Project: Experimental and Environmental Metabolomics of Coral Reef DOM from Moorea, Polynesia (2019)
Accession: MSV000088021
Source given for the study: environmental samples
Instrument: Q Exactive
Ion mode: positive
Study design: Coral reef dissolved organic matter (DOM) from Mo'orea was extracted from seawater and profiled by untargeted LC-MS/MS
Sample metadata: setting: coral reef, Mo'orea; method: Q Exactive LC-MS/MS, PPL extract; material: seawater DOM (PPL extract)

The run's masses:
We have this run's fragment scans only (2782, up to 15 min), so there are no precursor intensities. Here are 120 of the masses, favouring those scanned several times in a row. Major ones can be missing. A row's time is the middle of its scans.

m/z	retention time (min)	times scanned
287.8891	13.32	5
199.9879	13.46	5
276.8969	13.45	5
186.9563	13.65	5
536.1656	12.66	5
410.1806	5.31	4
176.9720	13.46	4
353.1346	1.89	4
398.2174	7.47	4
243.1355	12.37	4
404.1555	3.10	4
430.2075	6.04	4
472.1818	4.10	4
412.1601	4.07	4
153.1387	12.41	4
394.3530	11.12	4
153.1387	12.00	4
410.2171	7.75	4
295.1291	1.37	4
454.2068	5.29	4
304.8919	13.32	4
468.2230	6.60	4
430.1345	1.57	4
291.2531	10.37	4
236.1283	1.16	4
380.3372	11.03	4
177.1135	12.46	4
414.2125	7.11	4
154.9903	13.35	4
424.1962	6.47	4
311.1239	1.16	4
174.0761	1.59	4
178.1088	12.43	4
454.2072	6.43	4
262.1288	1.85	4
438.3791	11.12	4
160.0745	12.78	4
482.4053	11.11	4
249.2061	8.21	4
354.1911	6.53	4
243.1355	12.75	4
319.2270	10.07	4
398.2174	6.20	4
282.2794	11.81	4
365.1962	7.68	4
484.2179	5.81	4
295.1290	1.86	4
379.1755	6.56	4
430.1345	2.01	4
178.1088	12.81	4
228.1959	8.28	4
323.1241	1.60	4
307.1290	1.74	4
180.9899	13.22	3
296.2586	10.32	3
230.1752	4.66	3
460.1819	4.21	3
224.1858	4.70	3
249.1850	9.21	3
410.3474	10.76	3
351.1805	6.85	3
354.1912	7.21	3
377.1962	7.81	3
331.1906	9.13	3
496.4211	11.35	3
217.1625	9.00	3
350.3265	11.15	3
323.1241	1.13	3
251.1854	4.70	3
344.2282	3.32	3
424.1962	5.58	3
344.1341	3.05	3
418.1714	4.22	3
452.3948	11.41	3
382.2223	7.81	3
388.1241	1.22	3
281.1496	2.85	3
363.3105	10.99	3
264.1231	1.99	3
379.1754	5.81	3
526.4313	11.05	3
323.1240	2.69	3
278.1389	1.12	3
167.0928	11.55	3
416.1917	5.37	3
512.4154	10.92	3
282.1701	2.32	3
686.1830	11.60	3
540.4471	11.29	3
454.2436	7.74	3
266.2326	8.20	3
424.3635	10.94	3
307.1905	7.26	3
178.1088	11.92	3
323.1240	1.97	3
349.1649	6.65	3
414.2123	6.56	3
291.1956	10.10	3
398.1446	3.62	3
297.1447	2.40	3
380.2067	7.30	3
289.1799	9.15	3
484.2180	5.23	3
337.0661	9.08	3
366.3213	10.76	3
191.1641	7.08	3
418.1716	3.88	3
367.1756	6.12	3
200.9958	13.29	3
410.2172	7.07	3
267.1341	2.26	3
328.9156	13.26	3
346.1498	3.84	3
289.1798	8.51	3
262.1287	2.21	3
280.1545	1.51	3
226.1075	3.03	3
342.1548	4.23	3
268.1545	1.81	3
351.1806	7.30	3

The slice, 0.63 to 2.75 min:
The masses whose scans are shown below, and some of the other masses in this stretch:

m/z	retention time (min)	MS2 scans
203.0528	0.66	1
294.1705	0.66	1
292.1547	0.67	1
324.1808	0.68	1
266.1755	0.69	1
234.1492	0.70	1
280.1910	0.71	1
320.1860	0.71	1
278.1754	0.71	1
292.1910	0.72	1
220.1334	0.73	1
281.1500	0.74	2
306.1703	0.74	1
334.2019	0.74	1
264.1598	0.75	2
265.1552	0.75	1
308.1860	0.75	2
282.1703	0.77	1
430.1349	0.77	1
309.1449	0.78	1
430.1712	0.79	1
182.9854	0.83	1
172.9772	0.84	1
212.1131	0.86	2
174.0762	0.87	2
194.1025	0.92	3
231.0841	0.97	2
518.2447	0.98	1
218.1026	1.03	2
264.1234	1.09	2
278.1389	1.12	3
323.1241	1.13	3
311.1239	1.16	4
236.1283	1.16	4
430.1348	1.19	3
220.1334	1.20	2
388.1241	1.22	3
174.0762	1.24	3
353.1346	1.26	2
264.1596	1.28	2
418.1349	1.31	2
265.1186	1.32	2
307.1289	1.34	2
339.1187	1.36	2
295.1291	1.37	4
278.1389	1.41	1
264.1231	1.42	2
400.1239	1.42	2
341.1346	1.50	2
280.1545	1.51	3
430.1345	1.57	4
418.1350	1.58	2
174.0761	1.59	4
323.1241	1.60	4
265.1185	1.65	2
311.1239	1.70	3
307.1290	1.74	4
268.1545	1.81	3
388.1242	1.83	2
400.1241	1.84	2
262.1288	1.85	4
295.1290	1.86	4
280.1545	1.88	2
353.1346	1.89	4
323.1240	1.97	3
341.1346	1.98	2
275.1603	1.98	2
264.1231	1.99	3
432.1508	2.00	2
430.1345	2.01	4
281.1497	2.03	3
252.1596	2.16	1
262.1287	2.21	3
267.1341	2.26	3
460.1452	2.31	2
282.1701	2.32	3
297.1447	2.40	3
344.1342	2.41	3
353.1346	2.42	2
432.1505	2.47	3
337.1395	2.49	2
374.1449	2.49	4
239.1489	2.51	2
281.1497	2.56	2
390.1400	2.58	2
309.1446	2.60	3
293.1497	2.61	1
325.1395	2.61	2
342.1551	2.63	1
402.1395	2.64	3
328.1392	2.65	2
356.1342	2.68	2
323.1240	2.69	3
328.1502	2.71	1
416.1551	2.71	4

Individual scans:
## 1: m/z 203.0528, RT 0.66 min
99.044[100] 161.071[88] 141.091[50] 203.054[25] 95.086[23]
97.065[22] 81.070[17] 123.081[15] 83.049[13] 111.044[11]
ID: Ion formula probably C6H12NaO6+. This scan alone may not settle the call.

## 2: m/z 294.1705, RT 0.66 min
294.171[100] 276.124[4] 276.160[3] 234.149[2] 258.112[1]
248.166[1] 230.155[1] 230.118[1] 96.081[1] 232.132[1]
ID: The ion is C16H24NO4+. This scan alone may not settle the call. (p = 0.97).
Assigned peaks: 96.081 C6H10N+ | 230.118 C14H16NO2+ | 230.155 C15H20NO+ (loss of CH2O2 + H2O) | 232.132 C14H18NO2+ (loss of C2H6O2) | 234.149 C14H20NO2+ (loss of C2H4O2) | 248.166 C15H22NO2+ (loss of CH2O2) | 276.160 C16H22NO3+ (loss of H2O) | 294.171 precursor

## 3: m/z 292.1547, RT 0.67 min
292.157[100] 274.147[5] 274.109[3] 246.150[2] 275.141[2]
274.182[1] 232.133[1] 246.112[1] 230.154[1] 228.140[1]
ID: Losses from the precursor: CH2O2 to 246.150, C2H4O2 to 232.133, CH2O2 + H2O to 228.140.

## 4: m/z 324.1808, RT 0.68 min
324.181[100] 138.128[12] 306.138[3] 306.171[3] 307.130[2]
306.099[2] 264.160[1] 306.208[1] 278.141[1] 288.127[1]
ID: Ion formula probably C17H26NO5+. This scan alone may not settle the call. (p = 0.83).
Assigned peaks: 138.128 C9H16N+ | 264.160 C15H22NO3+ (loss of C2H4O2) | 306.171 C17H24NO4+ (loss of H2O) | 324.181 precursor
Chance of each structure: 6% Tenulin, CC1CC2OC(=O)C3(C)C2C(OC3(C)O)C2(C)C(=O)C=CC12 as [M+NH4]+ | 5% 17-hydroxylated guignardone A, C=C(CO)C1CCC2(C)OC3=C(CC12)C(=O)C1(O)COC3C1 as [M+NH4]+ | 4% Alloxydim, C=CCON=C(CCC)C1=C(O)C(C(=O)OC)C(C)(C)CC1=O as [M+H]+ | 85% not listed

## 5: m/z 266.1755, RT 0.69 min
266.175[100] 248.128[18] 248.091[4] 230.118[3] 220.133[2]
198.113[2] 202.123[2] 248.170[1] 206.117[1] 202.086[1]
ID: The ion is C15H24NO3+. This scan alone may not settle the call.

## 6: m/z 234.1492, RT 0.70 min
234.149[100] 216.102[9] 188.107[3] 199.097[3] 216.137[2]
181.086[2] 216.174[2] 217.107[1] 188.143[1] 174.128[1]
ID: The ion is C14H20NO2+.

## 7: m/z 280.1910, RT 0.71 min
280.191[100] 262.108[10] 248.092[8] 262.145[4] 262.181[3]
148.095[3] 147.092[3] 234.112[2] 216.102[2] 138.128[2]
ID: The ion is C16H26NO3+. This scan alone may not settle the call.

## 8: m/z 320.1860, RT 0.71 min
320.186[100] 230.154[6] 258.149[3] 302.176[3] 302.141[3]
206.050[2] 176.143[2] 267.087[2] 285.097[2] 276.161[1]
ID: Ion formula probably C18H26NO4+. (p = 0.85).
Assigned peaks: 176.143 C12H18N+ | 230.154 C15H20NO+ (loss of C3H6O3) | 258.149 C16H20NO2+ (loss of C2H6O2) | 302.176 C18H24NO3+ (loss of H2O) | 320.186 precursor

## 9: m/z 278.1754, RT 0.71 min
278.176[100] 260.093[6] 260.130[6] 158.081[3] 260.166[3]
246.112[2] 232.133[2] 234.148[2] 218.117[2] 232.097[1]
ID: Ion formula probably C16H24NO3+. This scan alone may not settle the call.

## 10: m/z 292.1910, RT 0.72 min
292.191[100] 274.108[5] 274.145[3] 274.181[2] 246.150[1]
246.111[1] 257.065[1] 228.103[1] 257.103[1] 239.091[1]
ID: Ion formula probably C17H26NO3+. This scan alone may not settle the call.

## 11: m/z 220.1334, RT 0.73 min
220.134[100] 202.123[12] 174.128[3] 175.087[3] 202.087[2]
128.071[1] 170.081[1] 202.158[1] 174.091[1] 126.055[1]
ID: C13H18NO2+; most likely C13H17NO2 as [M+H]+. No structure assigned. (p = 0.79).
Assigned peaks: 126.055 C6H8NO2+ (loss of C7H10) | 128.071 C6H10NO2+ (loss of C7H8) | 174.091 C11H12NO+ (loss of C2H6O) | 174.128 C12H16N+ (loss of CH2O2) | 202.123 C13H16NO+ (loss of H2O) | 220.134 precursor

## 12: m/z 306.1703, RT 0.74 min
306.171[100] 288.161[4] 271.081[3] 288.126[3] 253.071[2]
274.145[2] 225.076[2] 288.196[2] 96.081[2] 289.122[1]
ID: The ion is C17H24NO4+. (p = 0.91).
Assigned peaks: 96.081 C6H10N+ | 274.145 C16H20NO3+ (loss of CH4O) | 306.171 precursor

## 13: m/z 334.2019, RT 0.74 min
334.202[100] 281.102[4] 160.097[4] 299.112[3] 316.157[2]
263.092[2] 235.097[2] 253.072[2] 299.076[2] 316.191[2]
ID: Ion formula probably C19H28NO4+. This scan alone may not settle the call.

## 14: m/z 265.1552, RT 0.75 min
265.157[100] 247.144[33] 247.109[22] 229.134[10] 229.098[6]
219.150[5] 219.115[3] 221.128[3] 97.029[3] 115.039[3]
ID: Losses from the precursor: H2O to 247.144, 2 H2O to 229.134, CH2O2 to 219.150. By mass alone: 115.039 C5H7O3+, 97.029 C5H5O2+.

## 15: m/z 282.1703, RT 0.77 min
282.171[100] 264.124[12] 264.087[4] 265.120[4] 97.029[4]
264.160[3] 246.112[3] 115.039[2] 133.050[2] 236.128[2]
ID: The ion is C15H24NO4+. This scan alone may not settle the call.

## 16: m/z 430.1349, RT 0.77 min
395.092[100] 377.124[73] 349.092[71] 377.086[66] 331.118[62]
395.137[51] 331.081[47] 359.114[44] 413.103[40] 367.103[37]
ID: C18H24NO11+; most likely C18H20O11 as [M+NH4]+. No structure assigned. (p = 0.94).
Assigned peaks: 331.081 C17H15O7+ | 349.092 C17H17O8+ | 367.103 C17H19O9+ (loss of CH5NO2) | 377.086 C18H17O9+ (loss of 2 H2O + NH3)

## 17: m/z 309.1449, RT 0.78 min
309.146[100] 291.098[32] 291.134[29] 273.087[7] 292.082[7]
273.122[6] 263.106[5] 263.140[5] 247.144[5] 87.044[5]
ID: The ion is C15H21N2O5+. This scan alone may not settle the call. (p = 0.96).
Assigned peaks: 87.044 C4H7O2+ | 247.144 C14H19N2O2+ (loss of CH2O3) | 263.140 C14H19N2O3+ (loss of CH2O2) | 291.134 C15H19N2O4+ (loss of H2O) | 309.146 precursor

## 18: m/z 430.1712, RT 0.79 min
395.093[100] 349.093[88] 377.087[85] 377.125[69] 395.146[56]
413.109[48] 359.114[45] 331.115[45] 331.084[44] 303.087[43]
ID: C19H28NO10+; most likely C19H24O10 as [M+NH4]+. No structure assigned.

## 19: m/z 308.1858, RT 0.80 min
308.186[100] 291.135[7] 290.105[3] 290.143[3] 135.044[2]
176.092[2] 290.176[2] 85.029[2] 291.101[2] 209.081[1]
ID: The ion is C17H26NO4+. This scan alone may not settle the call. (p = 0.94).
Assigned peaks: 85.029 C4H5O2+ | 135.044 C8H7O2+ | 176.092 C7H14NO4+ | 209.081 C11H13O4+ (loss of C6H13N) | 290.176 C17H24NO3+ (loss of H2O) | 308.186 precursor

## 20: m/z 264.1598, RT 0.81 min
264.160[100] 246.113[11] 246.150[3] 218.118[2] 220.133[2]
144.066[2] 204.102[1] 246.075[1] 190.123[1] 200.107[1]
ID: C15H22NO3+; most likely C15H21NO3 as [M+H]+. No structure assigned.

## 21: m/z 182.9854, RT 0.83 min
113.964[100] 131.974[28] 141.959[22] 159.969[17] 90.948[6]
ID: Reads as inorganic or metal-containing ion. (p = 0.80)

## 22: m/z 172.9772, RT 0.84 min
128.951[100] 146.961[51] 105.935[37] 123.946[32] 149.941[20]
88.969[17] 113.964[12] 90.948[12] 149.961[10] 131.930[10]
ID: Reads as inorganic or metal-containing ion. (p = 0.80)

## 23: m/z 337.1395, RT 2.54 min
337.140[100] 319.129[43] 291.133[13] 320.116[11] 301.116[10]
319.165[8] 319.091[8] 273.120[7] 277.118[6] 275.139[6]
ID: C16H21N2O6+; most likely C16H20N2O6 as [M+H]+. No structure assigned. (p = 0.76).
Assigned peaks: 273.120 C12H19NO6+• | 275.139 C15H19N2O3+ (loss of CH2O3) | 277.118 C14H17N2O4+ (loss of C2H4O2) | 291.133 C15H19N2O4+ (loss of CH2O2) | 319.129 C16H19N2O5+ (loss of H2O) | 337.140 precursor

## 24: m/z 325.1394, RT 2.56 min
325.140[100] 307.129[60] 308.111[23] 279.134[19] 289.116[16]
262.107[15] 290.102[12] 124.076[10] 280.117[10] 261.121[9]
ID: The ion is C15H21N2O6+. (p = 0.99).
Assigned peaks: 124.076 C7H10NO+ | 262.107 C14H16NO4+ (loss of CH5NO2) | 279.134 C14H19N2O4+ (loss of CH2O2) | 280.117 C14H18NO5+ (loss of CH3NO) | 290.102 C15H16NO5+ (loss of H2O + NH3) | 307.129 C15H19N2O5+ (loss of H2O) | 325.140 precursor

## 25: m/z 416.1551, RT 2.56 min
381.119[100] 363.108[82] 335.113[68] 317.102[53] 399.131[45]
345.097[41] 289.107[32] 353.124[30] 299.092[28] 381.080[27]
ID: C18H26NO10+; most likely C18H22O10 as [M+NH4]+. No structure assigned. (p = 0.96).
Assigned peaks: 289.107 C16H17O5+ | 299.092 C17H15O5+ | 317.102 C17H17O6+ | 335.113 C17H19O7+ | 345.097 C18H17O7+ | 353.124 C17H21O8+ (loss of CH5NO2) | 363.108 C18H19O8+ (loss of 2 H2O + NH3) | 381.119 C18H21O9+ (loss of H2O + NH3)

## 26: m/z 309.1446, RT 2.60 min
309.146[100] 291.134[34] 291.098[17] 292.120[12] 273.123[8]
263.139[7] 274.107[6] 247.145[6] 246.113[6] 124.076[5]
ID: The ion is C15H21N2O5+. (p = 0.99).
Assigned peaks: 124.076 C7H10NO+ | 246.113 C14H16NO3+ (loss of CH5NO2) | 247.145 C14H19N2O2+ (loss of CH2O3) | 263.139 C14H19N2O3+ (loss of CH2O2) | 273.123 C15H17N2O3+ (loss of 2 H2O) | 274.107 C15H16NO4+ (loss of H2O + NH3) | 291.134 C15H19N2O4+ (loss of H2O) | 309.146 precursor

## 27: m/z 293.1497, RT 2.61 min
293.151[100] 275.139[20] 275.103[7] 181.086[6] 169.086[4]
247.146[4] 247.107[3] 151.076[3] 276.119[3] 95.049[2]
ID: The ion is C15H21N2O4+. (p = 0.98).
Assigned peaks: 95.049 C6H7O+ | 151.076 C9H11O2+ | 169.086 C9H13O3+ | 181.086 C10H13O3+ | 275.139 C15H19N2O3+ (loss of H2O) | 293.151 precursor

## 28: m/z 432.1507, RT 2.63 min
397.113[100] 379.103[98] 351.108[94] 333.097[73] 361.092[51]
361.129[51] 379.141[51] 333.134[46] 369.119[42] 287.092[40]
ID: C18H26NO11+; most likely C18H22O11 as [M+NH4]+. No structure assigned. (p = 0.91).
Assigned peaks: 287.092 C16H15O5+ | 333.097 C17H17O7+ | 351.108 C17H19O8+ | 361.092 C18H17O8+ | 369.119 C17H21O9+ (loss of CH5NO2) | 379.103 C18H19O9+ (loss of 2 H2O + NH3) | 397.113 C18H21O10+ (loss of H2O + NH3)

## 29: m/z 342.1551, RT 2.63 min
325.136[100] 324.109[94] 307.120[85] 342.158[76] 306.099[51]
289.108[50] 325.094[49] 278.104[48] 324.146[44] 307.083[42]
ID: Unknown.

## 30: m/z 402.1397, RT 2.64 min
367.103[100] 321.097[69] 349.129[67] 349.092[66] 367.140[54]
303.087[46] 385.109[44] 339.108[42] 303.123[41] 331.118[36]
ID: C17H24NO10+; most likely C17H20O10 as [M+NH4]+. No structure assigned. (p = 0.96).
Assigned peaks: 303.087 C16H15O6+ | 321.097 C16H17O7+ | 339.108 C16H19O8+ (loss of CH5NO2) | 349.092 C17H17O8+ (loss of 2 H2O + NH3) | 367.103 C17H19O9+ (loss of H2O + NH3)

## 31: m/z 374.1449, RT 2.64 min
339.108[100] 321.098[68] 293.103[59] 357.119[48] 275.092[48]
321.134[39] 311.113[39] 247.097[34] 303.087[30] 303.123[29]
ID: C16H24NO9+; most likely C16H20O9 as [M+NH4]+. No structure assigned. (p = 0.98).
Assigned peaks: 247.097 C14H15O4+ | 275.092 C15H15O5+ | 293.103 C15H17O6+ | 303.087 C16H15O6+ | 311.113 C15H19O7+ (loss of CH5NO2) | 321.098 C16H17O7+ (loss of 2 H2O + NH3) | 339.108 C16H19O8+ (loss of H2O + NH3) | 357.119 C16H21O9+ (loss of NH3)

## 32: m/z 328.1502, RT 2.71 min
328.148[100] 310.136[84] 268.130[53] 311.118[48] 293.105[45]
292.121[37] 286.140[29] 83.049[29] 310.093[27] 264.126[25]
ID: Losses from the precursor: C2H2O to 286.140, C2H4O2 to 268.130. By mass alone: 83.049 C5H7O+.

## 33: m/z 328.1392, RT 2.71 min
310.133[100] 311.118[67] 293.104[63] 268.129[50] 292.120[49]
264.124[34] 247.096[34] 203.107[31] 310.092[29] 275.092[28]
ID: Losses from the precursor: CH2O2 + H2O to 264.124.

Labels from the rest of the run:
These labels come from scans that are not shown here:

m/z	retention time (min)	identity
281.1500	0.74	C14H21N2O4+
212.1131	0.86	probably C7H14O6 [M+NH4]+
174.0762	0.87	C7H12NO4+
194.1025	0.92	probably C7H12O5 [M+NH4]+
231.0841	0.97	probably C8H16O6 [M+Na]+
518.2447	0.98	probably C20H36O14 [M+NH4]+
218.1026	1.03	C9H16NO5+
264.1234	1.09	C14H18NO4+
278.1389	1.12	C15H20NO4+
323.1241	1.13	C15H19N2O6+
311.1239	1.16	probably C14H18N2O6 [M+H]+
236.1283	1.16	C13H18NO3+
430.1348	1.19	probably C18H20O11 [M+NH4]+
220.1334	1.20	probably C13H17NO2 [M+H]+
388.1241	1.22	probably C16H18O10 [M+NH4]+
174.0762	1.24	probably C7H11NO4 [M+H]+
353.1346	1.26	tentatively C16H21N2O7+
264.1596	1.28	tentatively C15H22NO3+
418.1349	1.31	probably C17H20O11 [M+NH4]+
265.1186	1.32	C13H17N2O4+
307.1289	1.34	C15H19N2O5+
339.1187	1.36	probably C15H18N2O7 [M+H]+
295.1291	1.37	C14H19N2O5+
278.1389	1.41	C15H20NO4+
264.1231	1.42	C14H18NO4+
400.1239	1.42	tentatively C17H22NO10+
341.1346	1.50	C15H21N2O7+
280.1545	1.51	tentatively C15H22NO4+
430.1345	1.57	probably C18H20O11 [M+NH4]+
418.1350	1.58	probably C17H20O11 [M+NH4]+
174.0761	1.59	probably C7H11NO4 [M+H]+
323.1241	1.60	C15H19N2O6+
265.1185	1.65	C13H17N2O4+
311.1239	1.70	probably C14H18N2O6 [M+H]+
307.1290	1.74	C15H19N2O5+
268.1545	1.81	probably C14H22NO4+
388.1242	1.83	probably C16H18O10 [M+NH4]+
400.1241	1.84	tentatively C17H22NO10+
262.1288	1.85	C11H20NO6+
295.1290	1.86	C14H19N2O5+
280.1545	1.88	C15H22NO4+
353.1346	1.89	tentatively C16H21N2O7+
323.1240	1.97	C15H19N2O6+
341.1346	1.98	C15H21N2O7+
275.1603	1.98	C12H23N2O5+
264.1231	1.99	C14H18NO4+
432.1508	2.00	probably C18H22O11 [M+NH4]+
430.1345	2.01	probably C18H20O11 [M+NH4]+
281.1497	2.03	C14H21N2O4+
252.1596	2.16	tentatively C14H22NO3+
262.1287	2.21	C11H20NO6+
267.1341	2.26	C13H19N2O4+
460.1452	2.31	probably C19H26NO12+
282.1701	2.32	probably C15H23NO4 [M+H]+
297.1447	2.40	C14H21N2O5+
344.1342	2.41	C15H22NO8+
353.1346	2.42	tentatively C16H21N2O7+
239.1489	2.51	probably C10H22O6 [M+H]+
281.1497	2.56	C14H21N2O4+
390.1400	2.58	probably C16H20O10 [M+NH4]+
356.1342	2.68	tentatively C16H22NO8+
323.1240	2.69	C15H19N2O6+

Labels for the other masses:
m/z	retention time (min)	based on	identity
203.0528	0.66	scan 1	tentatively C6H12NaO6+
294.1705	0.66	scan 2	probably C16H24NO4+
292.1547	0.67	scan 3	unassigned
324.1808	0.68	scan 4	tentatively C17H26NO5+
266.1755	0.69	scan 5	probably C15H24NO3+
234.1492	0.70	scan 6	probably C14H20NO2+
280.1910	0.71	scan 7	probably C16H26NO3+
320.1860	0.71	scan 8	tentatively C18H26NO4+
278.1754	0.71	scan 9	tentatively C16H24NO3+
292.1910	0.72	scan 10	tentatively C17H26NO3+
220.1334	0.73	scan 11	probably C13H17NO2 [M+H]+
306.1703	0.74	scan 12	C17H24NO4+
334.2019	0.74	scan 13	tentatively C19H28NO4+
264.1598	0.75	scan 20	probably C15H21NO3 [M+H]+
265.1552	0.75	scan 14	unassigned
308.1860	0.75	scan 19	probably C17H26NO4+
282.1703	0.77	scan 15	probably C15H24NO4+
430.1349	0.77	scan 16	probably C18H20O11 [M+NH4]+
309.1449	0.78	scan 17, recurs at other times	probably C15H21N2O5+ (perhaps background, or a peak's tail)
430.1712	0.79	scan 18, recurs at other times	probably C19H24O10 [M+NH4]+ (perhaps background, or a peak's tail)
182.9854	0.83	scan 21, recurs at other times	probably an inorganic or metal-containing ion (perhaps background, or a peak's tail)
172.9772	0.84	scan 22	probably an inorganic or metal-containing ion
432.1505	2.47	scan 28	probably C18H22O11 [M+NH4]+
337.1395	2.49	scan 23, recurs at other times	probably C16H20N2O6 [M+H]+ (perhaps background, or a peak's tail)
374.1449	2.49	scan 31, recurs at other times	probably C16H20O9 [M+NH4]+ (perhaps background, or a peak's tail)
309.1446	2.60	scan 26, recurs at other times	C15H21N2O5+ (perhaps background, or a peak's tail)
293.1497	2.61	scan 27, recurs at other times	C15H21N2O4+ (perhaps background, or a peak's tail)
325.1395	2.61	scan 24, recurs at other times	C15H21N2O6+ (perhaps background, or a peak's tail)
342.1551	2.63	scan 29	unassigned
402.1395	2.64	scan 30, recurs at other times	probably C17H20O10 [M+NH4]+ (perhaps background, or a peak's tail)
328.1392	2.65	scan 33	unassigned
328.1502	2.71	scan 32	unassigned
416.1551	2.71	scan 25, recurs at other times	probably C18H22O10 [M+NH4]+ (perhaps background, or a peak's tail)